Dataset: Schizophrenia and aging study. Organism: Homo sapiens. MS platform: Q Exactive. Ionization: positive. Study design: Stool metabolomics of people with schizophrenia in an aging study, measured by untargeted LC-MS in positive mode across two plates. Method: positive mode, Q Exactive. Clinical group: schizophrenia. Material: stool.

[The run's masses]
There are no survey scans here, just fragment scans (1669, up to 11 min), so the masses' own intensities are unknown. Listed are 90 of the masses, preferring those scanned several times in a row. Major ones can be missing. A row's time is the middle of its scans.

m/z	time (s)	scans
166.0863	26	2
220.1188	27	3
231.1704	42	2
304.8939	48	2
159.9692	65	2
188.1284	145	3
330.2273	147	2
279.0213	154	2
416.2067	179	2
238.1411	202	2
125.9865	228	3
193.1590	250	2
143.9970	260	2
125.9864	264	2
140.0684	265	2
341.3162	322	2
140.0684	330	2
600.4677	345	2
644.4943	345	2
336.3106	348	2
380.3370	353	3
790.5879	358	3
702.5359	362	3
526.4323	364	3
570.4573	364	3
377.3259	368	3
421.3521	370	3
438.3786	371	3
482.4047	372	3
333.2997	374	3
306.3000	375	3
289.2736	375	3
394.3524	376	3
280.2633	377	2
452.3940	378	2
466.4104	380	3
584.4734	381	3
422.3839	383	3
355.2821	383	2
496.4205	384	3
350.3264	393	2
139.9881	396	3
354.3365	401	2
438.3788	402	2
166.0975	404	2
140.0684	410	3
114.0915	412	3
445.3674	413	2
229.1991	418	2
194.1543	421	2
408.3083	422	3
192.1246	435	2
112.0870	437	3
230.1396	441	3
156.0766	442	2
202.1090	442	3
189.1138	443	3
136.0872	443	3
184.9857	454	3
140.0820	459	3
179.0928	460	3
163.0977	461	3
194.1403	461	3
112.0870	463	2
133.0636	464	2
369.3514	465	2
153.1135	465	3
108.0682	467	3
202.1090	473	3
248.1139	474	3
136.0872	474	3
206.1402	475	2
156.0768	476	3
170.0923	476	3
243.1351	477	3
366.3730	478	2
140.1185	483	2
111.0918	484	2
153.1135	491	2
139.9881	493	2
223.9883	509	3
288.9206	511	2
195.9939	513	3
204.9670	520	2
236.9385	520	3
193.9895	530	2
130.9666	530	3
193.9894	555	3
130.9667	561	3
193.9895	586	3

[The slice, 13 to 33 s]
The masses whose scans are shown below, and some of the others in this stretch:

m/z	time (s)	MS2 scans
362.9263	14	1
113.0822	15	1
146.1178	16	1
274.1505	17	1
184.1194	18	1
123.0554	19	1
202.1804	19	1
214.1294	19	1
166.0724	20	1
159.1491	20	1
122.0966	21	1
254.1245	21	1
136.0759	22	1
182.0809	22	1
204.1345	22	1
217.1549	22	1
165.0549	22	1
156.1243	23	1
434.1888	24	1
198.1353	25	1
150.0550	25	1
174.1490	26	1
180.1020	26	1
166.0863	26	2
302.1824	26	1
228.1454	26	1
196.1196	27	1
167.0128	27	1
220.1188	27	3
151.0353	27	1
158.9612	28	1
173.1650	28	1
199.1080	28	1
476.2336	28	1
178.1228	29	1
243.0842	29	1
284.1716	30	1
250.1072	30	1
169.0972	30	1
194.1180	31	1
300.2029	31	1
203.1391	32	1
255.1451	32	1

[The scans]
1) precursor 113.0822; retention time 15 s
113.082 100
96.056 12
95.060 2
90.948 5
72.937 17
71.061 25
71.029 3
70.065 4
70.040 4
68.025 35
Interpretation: Ion C4H9N4+, likely [M+H]+ of C4H8N4; structure open. Estimated probability 0.98.
Peak assignments: 71.061 C3H7N2+ loss of CH2N2 | 96.056 C4H6N3+ loss of NH3 | 113.082 precursor

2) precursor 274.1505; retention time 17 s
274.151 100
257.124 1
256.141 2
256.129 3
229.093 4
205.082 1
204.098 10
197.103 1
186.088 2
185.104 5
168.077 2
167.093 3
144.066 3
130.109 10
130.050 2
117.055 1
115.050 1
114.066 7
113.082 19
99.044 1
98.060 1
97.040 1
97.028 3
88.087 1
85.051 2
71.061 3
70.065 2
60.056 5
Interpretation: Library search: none. Ranked ion formulas (unconfirmed): C10H20N5O4+, score 0.89. The first would be C10H19N5O4 as [M+H]+. Under C10H20N5O4+: peaks explained: 257.124 C10H17N4O4+, 256.141 C10H18N5O3+, 229.093 C8H13N4O4+, 204.098 C7H14N3O4+, 197.103 C8H13N4O2+, 186.088 C7H12N3O3+, 185.104 C7H13N4O2+, 168.077 C7H10N3O2+, 167.093 C7H11N4O+, 144.066 C6H10NO3+, 130.050 C5H8NO3+, 117.055 C5H9O3+, 115.050 C4H7N2O2+, 114.066 C4H8N3O+, 113.082 C4H9N4+, 99.044 C5H7O2+, 98.060 C5H8NO+, 97.040 C4H5N2O+, 97.028 C5H5O2+, 88.087 C3H10N3+, 71.061 C3H7N2+, 70.065 C4H8N+. Precursor loses C2H7N to 229.093.

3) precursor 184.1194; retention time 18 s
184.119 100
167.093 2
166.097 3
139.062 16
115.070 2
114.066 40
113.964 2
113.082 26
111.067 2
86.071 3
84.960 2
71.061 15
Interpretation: Ion C7H14N5O+, likely [M+H]+ of C7H13N5O; structure open. Estimated probability 0.96.
Peak assignments: 71.061 C3H7N2+ loss of C4H7N3O | 86.071 C3H8N3+ loss of C4H6N2O | 111.067 C4H7N4+ loss of C3H7NO | 113.082 C4H9N4+ loss of C3H5NO | 114.066 C4H8N3O+ loss of C3H6N2 | 139.062 C5H7N4O+ loss of C2H7N | 167.093 C7H11N4O+ loss of NH3 | 184.119 precursor

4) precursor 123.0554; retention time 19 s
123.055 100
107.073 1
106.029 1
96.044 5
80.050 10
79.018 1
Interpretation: C6H6N2O, seen as [M+H]+; assigned to Nicotinamide, NC(=O)c1cccnc1. Estimated probability 0.91.
Peak assignments: 79.018 C5H3O+ loss of CH4N2 | 80.050 C5H6N+ loss of HNCO | 96.044 C5H6NO+ loss of HCN | 106.029 C6H4NO+ loss of NH3 | 123.055 precursor
Chance of each structure for C6H6N2O [M+H]+: Nicotinamide, NC(=O)c1cccnc1: 91% | not listed: 9%

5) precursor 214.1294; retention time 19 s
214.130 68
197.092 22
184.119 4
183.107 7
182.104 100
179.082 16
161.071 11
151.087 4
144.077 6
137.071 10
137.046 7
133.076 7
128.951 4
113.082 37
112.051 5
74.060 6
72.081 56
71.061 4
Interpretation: Ion C8H16N5O2+, likely [M+H]+ of C8H15N5O2; structure open. Estimated probability 0.97.
Peak assignments: 71.061 C3H7N2+ loss of C5H9N3O2 | 72.081 C4H10N+ loss of C4H6N4O2 | 74.060 C3H8NO+ loss of C5H8N4O | 112.051 C4H6N3O+ loss of C4H10N2O | 113.082 C4H9N4+ loss of C4H7NO2 | 137.046 C5H5N4O+ | 137.071 C7H9N2O+ loss of CH7N3O | 144.077 C5H10N3O2+ loss of C3H6N2 | 182.104 C7H12N5O+ loss of CH4O | 184.119 C7H14N5O+ loss of CH2O | 214.130 precursor

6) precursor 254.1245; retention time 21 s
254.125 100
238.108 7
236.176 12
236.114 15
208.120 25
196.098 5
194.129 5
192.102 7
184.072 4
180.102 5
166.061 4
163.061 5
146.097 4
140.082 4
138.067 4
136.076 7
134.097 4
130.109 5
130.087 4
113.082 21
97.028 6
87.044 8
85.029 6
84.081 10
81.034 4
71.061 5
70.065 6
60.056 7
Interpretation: Ion C10H16N5O3+, likely [M+H]+ of C10H15N5O3; structure open. Estimated probability 0.84.
Peak assignments: 70.065 C4H8N+ loss of C6H8N4O3 | 71.061 C3H7N2+ loss of C7H9N3O3 | 81.034 C5H5O+ loss of C5H11N5O2 | 84.081 C5H10N+ loss of C5H6N4O3 | 85.029 C4H5O2+ loss of C6H11N5O | 87.044 C4H7O2+ loss of C6H9N5O | 97.028 C5H5O2+ loss of C5H11N5O | 113.082 C4H9N4+ loss of C6H7NO3 | 130.087 C6H12NO2+ loss of C4H4N4O | 136.076 C8H10NO+ loss of C2H6N4O2 | 138.067 C6H8N3O+ loss of C4H8N2O2 | 140.082 C6H10N3O+ loss of C4H6N2O2 | 163.061 C7H7N4O+ loss of C3H9NO2 | 166.061 C7H8N3O2+ loss of C3H8N2O | 208.120 C9H14N5O+ loss of CH2O2 | 236.114 C10H14N5O2+ loss of H2O | 254.125 precursor

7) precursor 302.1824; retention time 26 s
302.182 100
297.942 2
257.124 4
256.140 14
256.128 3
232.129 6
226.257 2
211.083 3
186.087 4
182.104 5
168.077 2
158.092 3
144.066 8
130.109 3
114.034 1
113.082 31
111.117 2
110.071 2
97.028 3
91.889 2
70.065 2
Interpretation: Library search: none. Ranked ion formulas (unconfirmed): C12H24N5O4+, score 0.34. Precursor loses C2H7N to 257.124, C2H6O to 256.140. Fragments with one fitting formula: 168.077 C7H10N3O2+, 158.092 C6H12N3O2+, 113.082 C4H9N4+, 111.117 C8H15+, 110.071 C5H8N3+, 97.028 C5H5O2+, 70.065 C4H8N+.

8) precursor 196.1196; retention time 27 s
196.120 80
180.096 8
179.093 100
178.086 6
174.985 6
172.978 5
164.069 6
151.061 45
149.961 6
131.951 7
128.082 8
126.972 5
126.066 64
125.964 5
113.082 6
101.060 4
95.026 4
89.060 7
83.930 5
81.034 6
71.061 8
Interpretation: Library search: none. Ranked ion formulas (unconfirmed): C8H14N5O+, score 0.93. The first would be C8H13N5O as [M+H]+. Under C8H14N5O+: fragments: 179.093 C8H11N4O+, 151.061 C6H7N4O+, 128.082 C5H10N3O+, 126.066 C5H8N3O+, 113.082 C4H9N4+, 81.034 C5H5O+, 71.061 C3H7N2+. Precursor loses NH3 to 179.093, C2H7N to 151.061.

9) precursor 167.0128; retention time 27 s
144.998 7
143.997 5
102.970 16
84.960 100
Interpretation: Reads as inorganic or metal-containing ion. Estimated probability 0.80.

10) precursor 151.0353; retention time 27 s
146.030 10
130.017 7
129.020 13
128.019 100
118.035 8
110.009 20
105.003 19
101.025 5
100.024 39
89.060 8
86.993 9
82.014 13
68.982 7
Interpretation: Likely magnesium adduct ion: MgC5H7N2O2+. Estimated probability 0.79.

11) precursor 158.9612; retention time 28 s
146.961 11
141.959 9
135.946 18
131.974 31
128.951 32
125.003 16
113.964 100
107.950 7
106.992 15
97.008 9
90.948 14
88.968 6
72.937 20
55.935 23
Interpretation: Reads as inorganic or metal-containing ion. Estimated probability 0.80.

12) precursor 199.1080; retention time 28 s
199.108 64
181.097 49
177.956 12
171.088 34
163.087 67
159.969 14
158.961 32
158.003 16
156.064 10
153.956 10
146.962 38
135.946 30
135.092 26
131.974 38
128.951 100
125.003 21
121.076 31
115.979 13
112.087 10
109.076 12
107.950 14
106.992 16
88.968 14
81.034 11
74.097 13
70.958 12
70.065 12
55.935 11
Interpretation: Ion C9H15N2O3+, likely [M+H]+ of C9H14N2O3; structure open. Much of the strong signal is not assigned to this ion.

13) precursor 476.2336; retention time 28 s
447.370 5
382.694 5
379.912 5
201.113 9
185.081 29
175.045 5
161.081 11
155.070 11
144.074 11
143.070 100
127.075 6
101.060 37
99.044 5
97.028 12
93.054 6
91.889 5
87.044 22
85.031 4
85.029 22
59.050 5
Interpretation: Ion C18H38NO13+, likely [M+NH4]+ of C18H34O13; structure open. Estimated probability 0.78.
Peak assignments: 59.050 C3H7O+ | 85.029 C4H5O2+ | 87.044 C4H7O2+ | 93.054 C3H9O3+ | 97.028 C5H5O2+ | 99.044 C5H7O2+ | 101.060 C5H9O2+ | 127.075 C7H11O2+ | 143.070 C7H11O3+ | 155.070 C8H11O3+ | 161.081 C7H13O4+ | 185.081 C9H13O4+ | 201.113 C10H17O4+

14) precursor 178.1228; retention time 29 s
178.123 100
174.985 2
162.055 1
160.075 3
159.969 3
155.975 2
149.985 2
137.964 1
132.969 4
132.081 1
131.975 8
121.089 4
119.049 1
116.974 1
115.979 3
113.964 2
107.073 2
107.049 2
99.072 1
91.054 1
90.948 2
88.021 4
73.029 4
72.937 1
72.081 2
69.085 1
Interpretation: Ion formula probably C11H16NO+.

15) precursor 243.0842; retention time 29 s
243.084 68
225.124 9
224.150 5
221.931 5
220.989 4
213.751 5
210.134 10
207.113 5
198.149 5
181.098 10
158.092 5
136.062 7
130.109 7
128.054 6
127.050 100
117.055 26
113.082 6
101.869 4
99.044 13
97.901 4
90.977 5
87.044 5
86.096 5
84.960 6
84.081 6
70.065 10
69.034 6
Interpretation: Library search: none. No confident formula. Fragments with one fitting formula: 136.062 C5H6N5+, 127.050 C5H7N2O2+, 117.055 C5H9O3+, 113.082 C4H9N4+, 99.044 C5H7O2+, 87.044 C4H7O2+, 84.081 C5H10N+, 70.065 C4H8N+, 69.034 C4H5O+.

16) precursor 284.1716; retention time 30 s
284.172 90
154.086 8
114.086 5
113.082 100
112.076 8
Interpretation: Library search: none. Ranked ion formulas (unconfirmed): C12H22N5O3+, score 0.84. The first would be C12H21N5O3 as [M+H]+. Under C12H22N5O3+: peaks explained: 154.086 C8H12NO2+, 113.082 C4H9N4+, 112.076 C6H10NO+.

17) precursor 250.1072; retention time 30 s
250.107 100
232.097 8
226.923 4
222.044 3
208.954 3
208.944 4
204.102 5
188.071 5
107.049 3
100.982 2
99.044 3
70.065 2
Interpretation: Ion formula C13H16NO4+; adduct and structure open. Estimated probability 0.95.
Peak assignments: 70.065 C4H8N+ loss of C9H8O4 | 99.044 C5H7O2+ loss of C8H9NO2 | 107.049 C7H7O+ loss of C6H9NO3 | 188.071 C11H10NO2+ loss of C2H6O2 | 204.102 C12H14NO2+ loss of CH2O2 | 232.097 C13H14NO3+ loss of H2O | 250.107 precursor

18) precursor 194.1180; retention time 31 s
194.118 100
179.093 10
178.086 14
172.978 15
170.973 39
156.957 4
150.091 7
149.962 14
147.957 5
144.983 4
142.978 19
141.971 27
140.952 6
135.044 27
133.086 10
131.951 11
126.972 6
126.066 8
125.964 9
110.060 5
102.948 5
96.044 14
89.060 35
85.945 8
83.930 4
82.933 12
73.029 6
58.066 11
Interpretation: Ion formula C11H16NO2+; adduct and structure open. This scan alone may not settle the call.

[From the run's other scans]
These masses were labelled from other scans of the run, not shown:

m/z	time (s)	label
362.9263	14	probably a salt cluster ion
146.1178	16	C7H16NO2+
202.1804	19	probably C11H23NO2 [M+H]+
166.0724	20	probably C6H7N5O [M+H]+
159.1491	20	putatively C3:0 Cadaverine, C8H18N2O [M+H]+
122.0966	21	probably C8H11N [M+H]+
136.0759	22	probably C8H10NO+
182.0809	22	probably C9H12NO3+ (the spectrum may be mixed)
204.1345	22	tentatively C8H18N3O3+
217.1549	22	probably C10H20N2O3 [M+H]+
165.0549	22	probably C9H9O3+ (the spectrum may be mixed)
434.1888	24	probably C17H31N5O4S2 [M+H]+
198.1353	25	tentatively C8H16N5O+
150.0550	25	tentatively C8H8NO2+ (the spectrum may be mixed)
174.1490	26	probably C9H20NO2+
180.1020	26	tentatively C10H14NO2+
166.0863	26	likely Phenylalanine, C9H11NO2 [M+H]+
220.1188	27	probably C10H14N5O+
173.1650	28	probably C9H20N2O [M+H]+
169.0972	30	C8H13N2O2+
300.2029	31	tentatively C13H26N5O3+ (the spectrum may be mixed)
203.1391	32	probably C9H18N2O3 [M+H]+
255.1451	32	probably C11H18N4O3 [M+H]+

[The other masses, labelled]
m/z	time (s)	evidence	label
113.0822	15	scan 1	probably C4H8N4 [M+H]+
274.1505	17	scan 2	no label
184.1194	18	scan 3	probably C7H13N5O [M+H]+
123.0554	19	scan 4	Nicotinamide, C6H6N2O [M+H]+
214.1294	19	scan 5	probably C8H15N5O2 [M+H]+
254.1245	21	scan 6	probably C10H15N5O3 [M+H]+
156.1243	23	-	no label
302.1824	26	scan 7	no label
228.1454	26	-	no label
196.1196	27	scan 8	no label
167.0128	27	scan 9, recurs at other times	probably an inorganic or metal-containing ion (perhaps background, or a peak's tail)
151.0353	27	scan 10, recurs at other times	probably a magnesium adduct ion (perhaps background, or a peak's tail)
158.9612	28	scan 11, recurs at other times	probably an inorganic or metal-containing ion (perhaps background, or a peak's tail)
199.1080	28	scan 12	probably C9H14N2O3 [M+H]+ (the spectrum may be mixed)
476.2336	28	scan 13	probably C18H34O13 [M+NH4]+
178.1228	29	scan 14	tentatively C11H16NO+
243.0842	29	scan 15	no label
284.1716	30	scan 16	no label
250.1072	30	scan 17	C13H16NO4+
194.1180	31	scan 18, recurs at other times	probably C11H16NO2+ (perhaps background, or a peak's tail)